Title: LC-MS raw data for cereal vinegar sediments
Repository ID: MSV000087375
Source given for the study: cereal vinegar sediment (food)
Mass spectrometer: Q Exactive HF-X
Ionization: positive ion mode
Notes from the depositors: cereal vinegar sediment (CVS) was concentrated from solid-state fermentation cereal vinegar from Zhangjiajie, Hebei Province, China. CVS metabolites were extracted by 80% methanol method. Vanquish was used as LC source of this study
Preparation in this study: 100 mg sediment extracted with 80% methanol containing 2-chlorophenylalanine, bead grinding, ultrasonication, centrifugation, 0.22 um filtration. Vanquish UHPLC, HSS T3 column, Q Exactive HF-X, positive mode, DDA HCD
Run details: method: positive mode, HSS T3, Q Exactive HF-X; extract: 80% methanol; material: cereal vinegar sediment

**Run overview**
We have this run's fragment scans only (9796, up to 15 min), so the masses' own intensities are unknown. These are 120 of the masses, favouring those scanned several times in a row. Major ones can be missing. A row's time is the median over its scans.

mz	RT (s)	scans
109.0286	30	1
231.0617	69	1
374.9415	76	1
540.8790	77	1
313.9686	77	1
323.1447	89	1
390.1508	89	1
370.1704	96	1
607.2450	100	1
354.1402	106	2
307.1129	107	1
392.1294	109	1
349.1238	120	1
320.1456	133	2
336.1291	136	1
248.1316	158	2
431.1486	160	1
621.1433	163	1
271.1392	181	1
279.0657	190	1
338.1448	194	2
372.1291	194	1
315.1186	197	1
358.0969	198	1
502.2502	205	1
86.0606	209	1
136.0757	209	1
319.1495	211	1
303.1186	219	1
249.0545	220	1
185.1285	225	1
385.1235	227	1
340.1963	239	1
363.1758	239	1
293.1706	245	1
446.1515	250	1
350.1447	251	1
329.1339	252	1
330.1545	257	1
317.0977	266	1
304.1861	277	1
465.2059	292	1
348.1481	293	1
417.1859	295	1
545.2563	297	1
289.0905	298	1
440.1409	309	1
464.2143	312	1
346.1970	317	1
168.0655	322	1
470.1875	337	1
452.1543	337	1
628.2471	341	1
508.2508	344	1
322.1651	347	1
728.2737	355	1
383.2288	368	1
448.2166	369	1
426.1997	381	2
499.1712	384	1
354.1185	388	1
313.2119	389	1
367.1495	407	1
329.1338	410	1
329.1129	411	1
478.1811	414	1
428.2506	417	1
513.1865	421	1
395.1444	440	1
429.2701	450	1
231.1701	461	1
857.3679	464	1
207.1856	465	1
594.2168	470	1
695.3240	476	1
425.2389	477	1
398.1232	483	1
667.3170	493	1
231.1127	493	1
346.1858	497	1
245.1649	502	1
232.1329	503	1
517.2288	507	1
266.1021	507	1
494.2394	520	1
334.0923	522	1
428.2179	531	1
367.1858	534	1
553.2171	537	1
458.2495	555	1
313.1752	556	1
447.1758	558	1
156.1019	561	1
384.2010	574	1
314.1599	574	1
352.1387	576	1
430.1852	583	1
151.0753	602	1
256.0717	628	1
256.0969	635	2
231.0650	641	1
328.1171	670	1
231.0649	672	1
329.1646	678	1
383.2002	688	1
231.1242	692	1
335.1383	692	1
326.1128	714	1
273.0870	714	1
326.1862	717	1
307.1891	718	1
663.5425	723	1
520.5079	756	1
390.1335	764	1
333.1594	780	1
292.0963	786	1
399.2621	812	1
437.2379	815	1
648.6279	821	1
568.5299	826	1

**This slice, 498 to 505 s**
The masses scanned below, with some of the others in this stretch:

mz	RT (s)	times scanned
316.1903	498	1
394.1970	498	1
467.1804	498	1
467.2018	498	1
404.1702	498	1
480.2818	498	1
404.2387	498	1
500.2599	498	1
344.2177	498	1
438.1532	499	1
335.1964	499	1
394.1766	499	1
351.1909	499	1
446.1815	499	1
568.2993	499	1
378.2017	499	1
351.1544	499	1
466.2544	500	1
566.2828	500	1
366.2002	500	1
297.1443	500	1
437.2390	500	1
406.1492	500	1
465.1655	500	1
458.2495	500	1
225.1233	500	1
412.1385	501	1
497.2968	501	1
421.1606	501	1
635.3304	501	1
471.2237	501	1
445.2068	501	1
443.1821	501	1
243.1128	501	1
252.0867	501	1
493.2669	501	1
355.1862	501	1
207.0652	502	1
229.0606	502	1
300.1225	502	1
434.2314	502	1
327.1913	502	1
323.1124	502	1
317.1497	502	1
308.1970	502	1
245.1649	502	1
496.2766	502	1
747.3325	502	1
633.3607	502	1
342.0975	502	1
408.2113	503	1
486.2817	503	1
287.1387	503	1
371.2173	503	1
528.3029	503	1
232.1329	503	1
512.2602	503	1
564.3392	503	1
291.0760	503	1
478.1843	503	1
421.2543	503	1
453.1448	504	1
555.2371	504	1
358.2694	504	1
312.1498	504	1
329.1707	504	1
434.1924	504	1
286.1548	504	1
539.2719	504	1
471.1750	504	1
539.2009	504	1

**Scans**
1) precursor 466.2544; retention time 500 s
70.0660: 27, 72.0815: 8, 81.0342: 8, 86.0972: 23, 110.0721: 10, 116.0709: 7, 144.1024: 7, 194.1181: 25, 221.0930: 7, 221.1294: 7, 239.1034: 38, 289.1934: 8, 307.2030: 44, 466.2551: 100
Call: Candidate ion formulas, none certain: C23H36N3O7+ 0.77. Top candidate: [M+H]+ of C23H35N3O7. Under C23H36N3O7+: fragments: 307.2030 C17H27N2O3+, 289.1934 C17H25N2O2+, 239.1034 C11H15N2O4+, 221.1294 C12H17N2O2+, 221.0930 C11H13N2O3+, 194.1181 C11H16NO2+, 144.1024 C7H14NO2+, 116.0709 C5H10NO2+, 110.0721 C5H8N3+, 86.0972 C5H12N+, 81.0342 C5H5O+, 72.0815 C4H10N+, 70.0660 C4H8N+.

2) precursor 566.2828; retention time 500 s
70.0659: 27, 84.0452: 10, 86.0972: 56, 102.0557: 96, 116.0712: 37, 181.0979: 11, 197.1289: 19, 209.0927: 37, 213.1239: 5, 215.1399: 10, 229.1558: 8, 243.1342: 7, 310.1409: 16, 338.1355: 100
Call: Small ions: 116.0712 C5H10NO2+, 102.0557 C4H8NO2+, 86.0972 C5H12N+, 84.0452 C4H6NO+, 70.0659 C4H8N+.

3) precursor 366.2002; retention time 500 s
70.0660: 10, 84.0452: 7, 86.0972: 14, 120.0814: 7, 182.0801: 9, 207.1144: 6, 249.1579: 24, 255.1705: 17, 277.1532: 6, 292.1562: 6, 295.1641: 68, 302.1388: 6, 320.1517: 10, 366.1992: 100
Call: Small ions: 120.0814 C8H10N+, 86.0972 C5H12N+, 84.0452 C4H6NO+, 70.0660 C4H8N+.

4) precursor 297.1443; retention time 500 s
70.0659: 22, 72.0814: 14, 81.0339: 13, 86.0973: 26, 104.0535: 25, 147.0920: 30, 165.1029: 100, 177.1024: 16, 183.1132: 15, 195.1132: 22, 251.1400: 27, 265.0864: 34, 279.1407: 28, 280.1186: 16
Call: Best ion formula, uncertain: C14H21N2O5+.
Peaks:
  280.1186 = C14H18NO5+ loss of NH3
  251.1400 = C13H19N2O3+ loss of CH2O2
  195.1132 = C10H15N2O2+
  183.1132 = C9H15N2O2+
  177.1024 = C10H13N2O+
  165.1029 = C9H13N2O+
  147.0920 = C9H11N2+
  86.0973 = C5H12N+
  81.0339 = C5H5O+
  72.0814 = C4H10N+
  70.0659 = C4H8N+

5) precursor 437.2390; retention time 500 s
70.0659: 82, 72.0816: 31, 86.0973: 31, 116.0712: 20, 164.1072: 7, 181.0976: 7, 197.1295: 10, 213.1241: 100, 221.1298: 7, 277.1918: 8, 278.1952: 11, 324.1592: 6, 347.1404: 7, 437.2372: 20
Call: C21H33N4O6+; most likely C21H32N4O6 as [M+H]+. No structure assigned. Likely class: Polypeptides.
Peaks:
  437.2372 = C21H33N4O6+ precursor
  277.1918 = C16H25N2O2+
  221.1298 = C12H17N2O2+
  213.1241 = C10H17N2O3+
  197.1295 = C10H17N2O2+
  181.0976 = C9H13N2O2+
  164.1072 = C10H14NO+
  116.0712 = C5H10NO2+
  86.0973 = C5H12N+
  72.0816 = C4H10N+
  70.0659 = C4H8N+

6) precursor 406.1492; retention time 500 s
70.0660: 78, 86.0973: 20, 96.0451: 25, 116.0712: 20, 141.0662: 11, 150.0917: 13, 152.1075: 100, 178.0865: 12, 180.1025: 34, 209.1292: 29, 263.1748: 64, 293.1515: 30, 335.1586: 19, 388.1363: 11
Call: Small ions: 152.1075 C9H14NO+, 150.0917 C9H12NO+, 141.0662 C6H9N2O2+, 116.0712 C5H10NO2+, 96.0451 C5H6NO+, 86.0973 C5H12N+, 70.0660 C4H8N+.

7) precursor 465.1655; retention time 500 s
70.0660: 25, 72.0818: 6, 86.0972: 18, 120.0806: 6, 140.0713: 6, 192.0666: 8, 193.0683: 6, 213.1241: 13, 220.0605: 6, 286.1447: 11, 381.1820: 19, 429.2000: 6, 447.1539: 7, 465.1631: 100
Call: Small ions: 140.0713 C7H10NO2+, 86.0972 C5H12N+, 70.0660 C4H8N+.

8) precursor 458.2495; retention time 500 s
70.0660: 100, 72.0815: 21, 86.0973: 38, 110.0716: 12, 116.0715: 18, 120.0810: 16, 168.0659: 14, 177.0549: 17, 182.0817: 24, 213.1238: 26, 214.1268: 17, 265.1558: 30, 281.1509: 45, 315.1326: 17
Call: Best ion formula, uncertain: C24H33N4O5+. What was isolated is the M+1 isotope of that ion.

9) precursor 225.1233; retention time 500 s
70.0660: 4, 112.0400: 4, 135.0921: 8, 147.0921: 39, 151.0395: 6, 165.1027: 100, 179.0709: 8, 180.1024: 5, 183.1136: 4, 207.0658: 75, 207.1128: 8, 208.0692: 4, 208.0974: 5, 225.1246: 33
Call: C11H17N2O3+; most likely C11H16N2O3 as [M+H]+. No structure assigned.
Peaks:
  225.1246 = C11H17N2O3+ precursor
  208.0974 = C11H14NO3+ loss of NH3
  207.1128 = C11H15N2O2+ loss of H2O
  183.1136 = C9H15N2O2+ loss of C2H2O
  180.1024 = C10H14NO2+ loss of CH3NO
  179.0709 = C10H11O3+ loss of CH6N2
  165.1027 = C9H13N2O+ loss of C2H4O2
  151.0395 = C8H7O3+ loss of C3H10N2
  147.0921 = C9H11N2+ loss of C2H6O3
  135.0921 = C8H11N2+ loss of C3H6O3

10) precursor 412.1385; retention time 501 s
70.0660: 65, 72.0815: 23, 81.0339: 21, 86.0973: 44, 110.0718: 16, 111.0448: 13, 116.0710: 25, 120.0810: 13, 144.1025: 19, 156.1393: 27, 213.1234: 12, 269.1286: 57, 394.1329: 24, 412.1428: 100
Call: Small ions: 156.1393 C9H18NO+, 144.1025 C7H14NO2+, 120.0810 C8H10N+, 116.0710 C5H10NO2+, 111.0448 C6H7O2+, 110.0718 C5H8N3+, 86.0973 C5H12N+, 81.0339 C5H5O+, 72.0815 C4H10N+, 70.0660 C4H8N+.

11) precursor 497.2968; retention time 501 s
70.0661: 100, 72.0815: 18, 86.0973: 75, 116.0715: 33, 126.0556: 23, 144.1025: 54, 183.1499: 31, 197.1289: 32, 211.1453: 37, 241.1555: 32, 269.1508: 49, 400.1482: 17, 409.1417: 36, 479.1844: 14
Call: Best ion formula, uncertain: C24H41N4O7+.
Peaks:
  269.1508 = C13H21N2O4+
  241.1555 = C12H21N2O3+
  211.1453 = C11H19N2O2+
  197.1289 = C10H17N2O2+
  183.1499 = C10H19N2O+
  144.1025 = C7H14NO2+
  126.0556 = C6H8NO2+
  116.0715 = C5H10NO2+
  86.0973 = C5H12N+
  72.0815 = C4H10N+
  70.0661 = C4H8N+

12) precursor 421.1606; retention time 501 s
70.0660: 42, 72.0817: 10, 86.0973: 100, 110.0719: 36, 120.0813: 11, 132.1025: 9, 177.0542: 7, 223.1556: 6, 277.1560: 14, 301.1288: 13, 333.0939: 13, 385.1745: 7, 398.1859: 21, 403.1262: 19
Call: Small ions: 132.1025 C6H14NO2+, 120.0813 C8H10N+, 110.0719 C5H8N3+, 86.0973 C5H12N+, 72.0817 C4H10N+, 70.0660 C4H8N+.

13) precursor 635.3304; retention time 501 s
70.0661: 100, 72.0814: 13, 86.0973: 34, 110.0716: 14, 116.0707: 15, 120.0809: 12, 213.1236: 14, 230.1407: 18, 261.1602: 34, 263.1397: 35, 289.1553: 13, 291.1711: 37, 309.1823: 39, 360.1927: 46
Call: Small ions: 120.0809 C8H10N+, 116.0707 C5H10NO2+, 110.0716 C5H8N3+, 86.0973 C5H12N+, 72.0814 C4H10N+, 70.0661 C4H8N+.

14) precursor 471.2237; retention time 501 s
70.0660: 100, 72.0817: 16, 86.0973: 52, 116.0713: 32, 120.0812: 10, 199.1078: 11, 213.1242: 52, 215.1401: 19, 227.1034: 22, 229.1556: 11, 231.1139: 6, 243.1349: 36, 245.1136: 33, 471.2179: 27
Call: Best ion formula, uncertain: C24H31N4O6+.
Peaks:
  245.1136 = C10H17N2O5+
  243.1349 = C11H19N2O4+
  231.1139 = C13H15N2O2+
  229.1556 = C11H21N2O3+
  227.1034 = C10H15N2O4+
  215.1401 = C10H19N2O3+
  213.1242 = C10H17N2O3+
  199.1078 = C9H15N2O3+
  120.0812 = C8H10N+
  116.0713 = C5H10NO2+
  86.0973 = C5H12N+
  72.0817 = C4H10N+
  70.0660 = C4H8N+
Structure candidates for C24H30N4O6 [M+H]+, most likely first:
  O=C1CCC(C(=O)NC(Cc2ccccc2)C(=O)N2CCCC2C(=O)N2CCCC2C(=O)O)N1 (in silico) 0.13
  none of these 0.87

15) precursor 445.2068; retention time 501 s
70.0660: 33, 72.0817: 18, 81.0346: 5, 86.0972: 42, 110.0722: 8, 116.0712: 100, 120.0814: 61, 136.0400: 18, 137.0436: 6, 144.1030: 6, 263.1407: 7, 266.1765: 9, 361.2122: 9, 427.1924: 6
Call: C22H29N4O6+; most likely C22H28N4O6 as [M+H]+. No structure assigned.
Peaks:
  266.1765 = C15H24NO3+
  263.1407 = C14H19N2O3+
  144.1030 = C7H14NO2+
  136.0400 = C7H6NO2+
  120.0814 = C8H10N+
  116.0712 = C5H10NO2+
  110.0722 = C5H8N3+
  86.0972 = C5H12N+
  81.0346 = C5H5O+
  72.0817 = C4H10N+
  70.0660 = C4H8N+

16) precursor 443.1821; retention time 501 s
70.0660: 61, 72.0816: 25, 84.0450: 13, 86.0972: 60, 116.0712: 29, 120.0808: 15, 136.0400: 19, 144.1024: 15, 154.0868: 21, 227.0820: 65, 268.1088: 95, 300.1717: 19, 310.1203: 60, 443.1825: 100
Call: Small ions: 154.0868 C8H12NO2+, 144.1024 C7H14NO2+, 120.0808 C8H10N+, 116.0712 C5H10NO2+, 86.0972 C5H12N+, 84.0450 C4H6NO+, 72.0816 C4H10N+, 70.0660 C4H8N+.

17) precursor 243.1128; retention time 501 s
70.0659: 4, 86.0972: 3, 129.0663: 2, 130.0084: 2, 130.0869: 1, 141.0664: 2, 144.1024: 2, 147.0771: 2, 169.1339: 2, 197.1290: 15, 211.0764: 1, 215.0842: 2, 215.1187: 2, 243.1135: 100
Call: C14H15N2O2+; most likely C14H14N2O2 as [M+H]+. No structure assigned.

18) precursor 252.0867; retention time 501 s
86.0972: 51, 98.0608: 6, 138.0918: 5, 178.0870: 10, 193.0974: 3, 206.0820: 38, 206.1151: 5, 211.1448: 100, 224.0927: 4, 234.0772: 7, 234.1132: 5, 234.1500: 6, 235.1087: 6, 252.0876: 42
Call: Composition C12H14NO5+; not identified further. Another ion of the same compound would help confirm this.

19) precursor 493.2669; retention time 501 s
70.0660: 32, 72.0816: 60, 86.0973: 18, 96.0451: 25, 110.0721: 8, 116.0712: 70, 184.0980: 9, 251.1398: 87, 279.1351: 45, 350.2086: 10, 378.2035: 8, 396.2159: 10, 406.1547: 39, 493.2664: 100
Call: C24H37N4O7+; most likely C24H36N4O7 as [M+H]+. No structure assigned.
Peaks:
  493.2664 = C24H37N4O7+ precursor
  378.2035 = C19H28N3O5+
  350.2086 = C18H28N3O4+
  279.1351 = C14H19N2O4+
  251.1398 = C13H19N2O3+
  184.0980 = C9H14NO3+
  116.0712 = C5H10NO2+
  110.0721 = C5H8N3+
  96.0451 = C5H6NO+
  86.0973 = C5H12N+
  72.0816 = C4H10N+
  70.0660 = C4H8N+

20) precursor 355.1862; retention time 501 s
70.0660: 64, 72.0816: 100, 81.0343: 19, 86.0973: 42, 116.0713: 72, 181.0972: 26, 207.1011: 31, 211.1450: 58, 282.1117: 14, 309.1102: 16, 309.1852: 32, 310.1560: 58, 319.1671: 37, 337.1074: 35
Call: C17H27N2O6+; most likely C17H26N2O6 as [M+H]+. No structure assigned.
Peaks:
  319.1671 = C17H23N2O4+ loss of 2 H2O
  282.1117 = C14H18O6+•
  211.1450 = C11H19N2O2+
  181.0972 = C9H13N2O2+
  116.0713 = C5H10NO2+
  86.0973 = C5H12N+
  81.0343 = C5H5O+
  72.0816 = C4H10N+
  70.0660 = C4H8N+

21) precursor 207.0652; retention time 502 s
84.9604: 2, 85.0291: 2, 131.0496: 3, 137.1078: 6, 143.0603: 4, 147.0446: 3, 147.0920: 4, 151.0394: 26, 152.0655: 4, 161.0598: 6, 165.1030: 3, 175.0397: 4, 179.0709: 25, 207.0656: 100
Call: Composition C11H11O4+; not identified further.
Peaks:
  207.0656 = C11H11O4+ precursor
  179.0709 = C10H11O3+ loss of CO
  175.0397 = C10H7O3+ loss of CH4O
  161.0598 = C10H9O2+ loss of CH2O2
  151.0394 = C8H7O3+ loss of C3H4O
  147.0446 = C9H7O2+ loss of C2H4O2
  131.0496 = C9H7O+ loss of C2H4O3
  85.0291 = C4H5O2+
Structure candidates for C11H12O5 [M+H-H2O]+, most likely first:
  4-(4-hydroxy-3-methoxyphenyl)-4-oxobutanoic acid, COc1cc(C(=O)CCC(=O)O)ccc1O 0.14
  none of these 0.86

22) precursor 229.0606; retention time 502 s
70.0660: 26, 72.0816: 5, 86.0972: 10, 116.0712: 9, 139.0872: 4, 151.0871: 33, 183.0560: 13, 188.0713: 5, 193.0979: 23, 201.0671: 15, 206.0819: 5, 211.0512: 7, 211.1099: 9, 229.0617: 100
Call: C12H9N2O3+; most likely C12H8N2O3 as [M+H]+. No structure assigned.

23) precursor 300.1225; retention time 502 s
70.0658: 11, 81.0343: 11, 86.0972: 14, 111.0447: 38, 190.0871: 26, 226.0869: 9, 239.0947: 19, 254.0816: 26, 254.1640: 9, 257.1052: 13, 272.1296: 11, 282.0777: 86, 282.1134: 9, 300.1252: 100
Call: Best ion formula, uncertain: C17H18NO4+. A better scan would help confirm this.
Peaks:
  300.1252 = C17H18NO4+ precursor
  282.1134 = C17H16NO3+ loss of H2O
  272.1296 = C16H18NO3+ loss of CO
  257.1052 = C15H15NO3+•
  254.0816 = C15H12NO3+ loss of C2H6O
  239.0947 = C15H13NO2+•
  226.0869 = C14H12NO2+ loss of C3H6O2
  190.0871 = C11H12NO2+
  111.0447 = C6H7O2+
  86.0972 = C5H12N+
  81.0343 = C5H5O+
  70.0658 = C4H8N+

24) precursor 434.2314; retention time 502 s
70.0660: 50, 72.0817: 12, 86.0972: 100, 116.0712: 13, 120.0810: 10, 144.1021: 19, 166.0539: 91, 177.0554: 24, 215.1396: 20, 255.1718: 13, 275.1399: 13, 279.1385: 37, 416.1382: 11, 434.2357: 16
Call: Small ions: 120.0810 C8H10N+, 116.0712 C5H10NO2+, 86.0972 C5H12N+, 70.0660 C4H8N+. Candidate ion formulas, none certain: C19H36N3O6S+ 0.41.

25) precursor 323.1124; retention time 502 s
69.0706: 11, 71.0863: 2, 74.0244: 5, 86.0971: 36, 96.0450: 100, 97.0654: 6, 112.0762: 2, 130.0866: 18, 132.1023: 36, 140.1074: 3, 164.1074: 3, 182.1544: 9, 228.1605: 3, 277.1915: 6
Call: Small ions: 132.1023 C6H14NO2+, 130.0866 C6H12NO2+, 97.0654 C6H9O+, 96.0450 C5H6NO+, 86.0971 C5H12N+, 69.0706 C5H9+.

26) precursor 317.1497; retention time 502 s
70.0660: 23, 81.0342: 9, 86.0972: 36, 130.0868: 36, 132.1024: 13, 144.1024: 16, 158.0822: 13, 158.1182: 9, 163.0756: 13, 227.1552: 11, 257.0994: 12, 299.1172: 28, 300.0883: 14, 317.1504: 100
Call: Best ion formula, uncertain: C17H21N2O4+.
Peaks:
  317.1504 = C17H21N2O4+ precursor
  299.1172 = C17H17NO4+•
  227.1552 = C15H19N2+ loss of C2H2O4
  163.0756 = C10H11O2+
  158.1182 = C8H16NO2+
  158.0822 = C7H12NO3+
  144.1024 = C7H14NO2+
  132.1024 = C6H14NO2+
  130.0868 = C6H12NO2+
  86.0972 = C5H12N+
  81.0342 = C5H5O+
  70.0660 = C4H8N+

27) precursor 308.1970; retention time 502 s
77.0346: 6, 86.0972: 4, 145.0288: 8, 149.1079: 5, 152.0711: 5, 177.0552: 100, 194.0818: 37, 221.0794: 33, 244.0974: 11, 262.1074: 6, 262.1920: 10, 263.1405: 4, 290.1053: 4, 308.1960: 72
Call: Mass differences fit CH2O2 to 262.1920. Small ions: 149.1079 C9H13N2+.

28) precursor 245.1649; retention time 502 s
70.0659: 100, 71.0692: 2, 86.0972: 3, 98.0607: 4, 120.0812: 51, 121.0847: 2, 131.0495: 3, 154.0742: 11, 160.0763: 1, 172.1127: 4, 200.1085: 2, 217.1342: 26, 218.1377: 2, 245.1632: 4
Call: Composition C15H21N2O+; not identified further.
Peaks:
  245.1632 = C15H21N2O+ precursor
  217.1342 = C13H17N2O+ loss of C2H4
  172.1127 = C12H14N+ loss of C3H7NO
  120.0812 = C8H10N+
  70.0659 = C4H8N+

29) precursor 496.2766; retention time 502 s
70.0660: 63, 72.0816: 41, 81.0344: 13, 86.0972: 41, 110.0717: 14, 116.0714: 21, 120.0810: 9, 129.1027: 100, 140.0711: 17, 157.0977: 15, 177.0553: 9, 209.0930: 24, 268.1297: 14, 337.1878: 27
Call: Best ion formula, uncertain: C23H38N5O7+.
Peaks:
  337.1878 = C16H25N4O4+
  268.1297 = C12H18N3O4+
  209.0930 = C10H13N2O3+
  177.0553 = C10H9O3+
  157.0977 = C7H13N2O2+
  140.0711 = C7H10NO2+
  129.1027 = C6H13N2O+
  120.0810 = C8H10N+
  116.0714 = C5H10NO2+
  110.0717 = C5H8N3+
  86.0972 = C5H12N+
  81.0344 = C5H5O+
  72.0816 = C4H10N+
  70.0660 = C4H8N+

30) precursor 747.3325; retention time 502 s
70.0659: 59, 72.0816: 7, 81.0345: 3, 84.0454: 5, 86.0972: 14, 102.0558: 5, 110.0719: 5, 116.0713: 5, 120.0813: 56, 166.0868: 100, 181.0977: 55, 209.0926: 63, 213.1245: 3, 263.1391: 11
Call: Best ion formula, uncertain: C38H47N6O10+.
Peaks:
  263.1391 = C12H17N5O2+•
  209.0926 = C10H13N2O3+
  181.0977 = C9H13N2O2+
  166.0868 = C9H12NO2+
  120.0813 = C8H10N+
  116.0713 = C5H10NO2+
  110.0719 = C5H8N3+
  102.0558 = C4H8NO2+
  86.0972 = C5H12N+
  84.0454 = C4H6NO+
  72.0816 = C4H10N+
  70.0659 = C4H8N+
Structure candidates for C19H23N3O5 [2M+H]+, most likely first:
  O=C1CCC(C(=O)NC(Cc2ccccc2)C(=O)N2CCCC2C(=O)O)N1 0.07
  O=C1CCC(C(=O)N2CCCC2C(=O)NC(Cc2ccccc2)C(=O)O)N1 (in silico) 0.03
  none of these 0.90

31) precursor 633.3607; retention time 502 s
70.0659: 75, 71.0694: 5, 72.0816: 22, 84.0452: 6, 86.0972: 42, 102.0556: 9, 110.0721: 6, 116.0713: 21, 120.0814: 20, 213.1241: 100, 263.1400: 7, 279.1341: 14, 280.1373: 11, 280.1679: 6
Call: Best ion formula, uncertain: C31H49N6O8+. The call may need more than this one scan.
Peaks:
  263.1400 = C14H19N2O3+
  213.1241 = C10H17N2O3+
  120.0814 = C8H10N+
  116.0713 = C5H10NO2+
  110.0721 = C5H8N3+
  102.0556 = C4H8NO2+
  86.0972 = C5H12N+
  84.0452 = C4H6NO+
  72.0816 = C4H10N+
  70.0659 = C4H8N+

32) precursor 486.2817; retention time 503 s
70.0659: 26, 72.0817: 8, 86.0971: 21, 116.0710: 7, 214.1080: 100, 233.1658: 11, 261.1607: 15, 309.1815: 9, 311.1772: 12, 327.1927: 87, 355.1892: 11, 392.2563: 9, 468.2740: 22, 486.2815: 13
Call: C23H40N3O8+; most likely C23H39N3O8 as [M+H]+. No structure assigned. Likely class: Carboxylic acids and derivatives.
Peaks:
  486.2815 = C23H40N3O8+ precursor
  468.2740 = C23H38N3O7+ loss of H2O
  392.2563 = C21H34N3O4+ loss of C2H6O4
  355.1892 = C17H27N2O6+
  327.1927 = C16H27N2O5+
  309.1815 = C16H25N2O4+
  261.1607 = C15H21N2O2+
  233.1658 = C14H21N2O+
  214.1080 = C10H16NO4+
  116.0710 = C5H10NO2+
  86.0971 = C5H12N+
  72.0817 = C4H10N+
  70.0659 = C4H8N+

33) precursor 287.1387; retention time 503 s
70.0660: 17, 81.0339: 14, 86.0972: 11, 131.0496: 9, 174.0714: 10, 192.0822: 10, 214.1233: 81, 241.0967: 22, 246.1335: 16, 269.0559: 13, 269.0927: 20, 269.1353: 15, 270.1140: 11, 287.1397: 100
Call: Best ion formula, uncertain: C16H19N2O3+.
Peaks:
  287.1397 = C16H19N2O3+ precursor
  270.1140 = C16H16NO3+ loss of NH3
  214.1233 = C14H16NO+ loss of C2H3NO2
  192.0822 = C14H10N+
  131.0496 = C9H7O+
  86.0972 = C5H12N+
  81.0339 = C5H5O+
  70.0660 = C4H8N+

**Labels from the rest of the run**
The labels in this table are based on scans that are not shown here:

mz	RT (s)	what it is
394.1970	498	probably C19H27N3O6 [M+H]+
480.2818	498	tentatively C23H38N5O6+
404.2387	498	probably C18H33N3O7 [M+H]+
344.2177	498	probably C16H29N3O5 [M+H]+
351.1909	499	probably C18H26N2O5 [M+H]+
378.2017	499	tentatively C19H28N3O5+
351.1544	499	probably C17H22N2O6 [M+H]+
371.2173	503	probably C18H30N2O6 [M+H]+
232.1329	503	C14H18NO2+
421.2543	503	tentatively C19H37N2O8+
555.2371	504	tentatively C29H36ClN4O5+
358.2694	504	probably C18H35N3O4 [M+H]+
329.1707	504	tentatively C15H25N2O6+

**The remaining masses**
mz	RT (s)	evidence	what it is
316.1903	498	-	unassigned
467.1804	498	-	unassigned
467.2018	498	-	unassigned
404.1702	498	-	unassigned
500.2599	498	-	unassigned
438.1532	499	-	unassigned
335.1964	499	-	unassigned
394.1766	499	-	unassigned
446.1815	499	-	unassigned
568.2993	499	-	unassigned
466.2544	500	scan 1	unassigned
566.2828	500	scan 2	unassigned
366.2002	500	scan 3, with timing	probably [M+Na]+ of the molecule that gives 344.2177 (C16H29N3O5)
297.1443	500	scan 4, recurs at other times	tentatively C14H21N2O5+ (perhaps background, or a peak's tail)
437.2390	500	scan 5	probably C21H32N4O6 [M+H]+
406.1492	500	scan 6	unassigned
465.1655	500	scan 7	unassigned
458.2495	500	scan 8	perhaps an isotope peak of C24H33N4O5+
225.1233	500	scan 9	probably C11H16N2O3 [M+H]+
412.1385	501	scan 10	unassigned
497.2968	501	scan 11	tentatively C24H41N4O7+
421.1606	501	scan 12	unassigned
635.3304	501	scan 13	unassigned
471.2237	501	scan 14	tentatively C24H31N4O6+
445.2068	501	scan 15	probably C22H28N4O6 [M+H]+
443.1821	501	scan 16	unassigned
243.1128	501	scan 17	probably C14H14N2O2 [M+H]+
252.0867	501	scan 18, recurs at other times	probably C12H14NO5+ (perhaps background, or a peak's tail)
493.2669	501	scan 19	probably C24H36N4O7 [M+H]+
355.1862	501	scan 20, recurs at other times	probably C17H26N2O6 [M+H]+ (perhaps background, or a peak's tail)
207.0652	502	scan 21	C11H11O4+
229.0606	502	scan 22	probably C12H8N2O3 [M+H]+
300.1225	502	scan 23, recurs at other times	tentatively C17H18NO4+ (perhaps background, or a peak's tail)
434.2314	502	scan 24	unassigned
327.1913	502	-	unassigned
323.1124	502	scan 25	unassigned
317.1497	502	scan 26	tentatively C17H21N2O4+
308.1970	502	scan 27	unassigned
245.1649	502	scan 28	C15H21N2O+
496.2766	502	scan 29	tentatively C23H38N5O7+
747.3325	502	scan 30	tentatively C38H47N6O10+
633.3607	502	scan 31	tentatively C31H49N6O8+
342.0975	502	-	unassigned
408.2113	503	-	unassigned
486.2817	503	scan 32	probably C23H39N3O8 [M+H]+
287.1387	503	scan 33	tentatively C16H19N2O3+
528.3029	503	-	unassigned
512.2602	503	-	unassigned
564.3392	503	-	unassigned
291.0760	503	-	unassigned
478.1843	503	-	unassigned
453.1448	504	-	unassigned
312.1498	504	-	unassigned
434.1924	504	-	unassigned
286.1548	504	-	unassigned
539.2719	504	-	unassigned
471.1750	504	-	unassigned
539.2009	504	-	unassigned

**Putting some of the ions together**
- At 498 s, 2 masses probably come from one molecule, C16H29N3O5: 344.2177 [M+H]+ and 366.2002 [M+Na]+.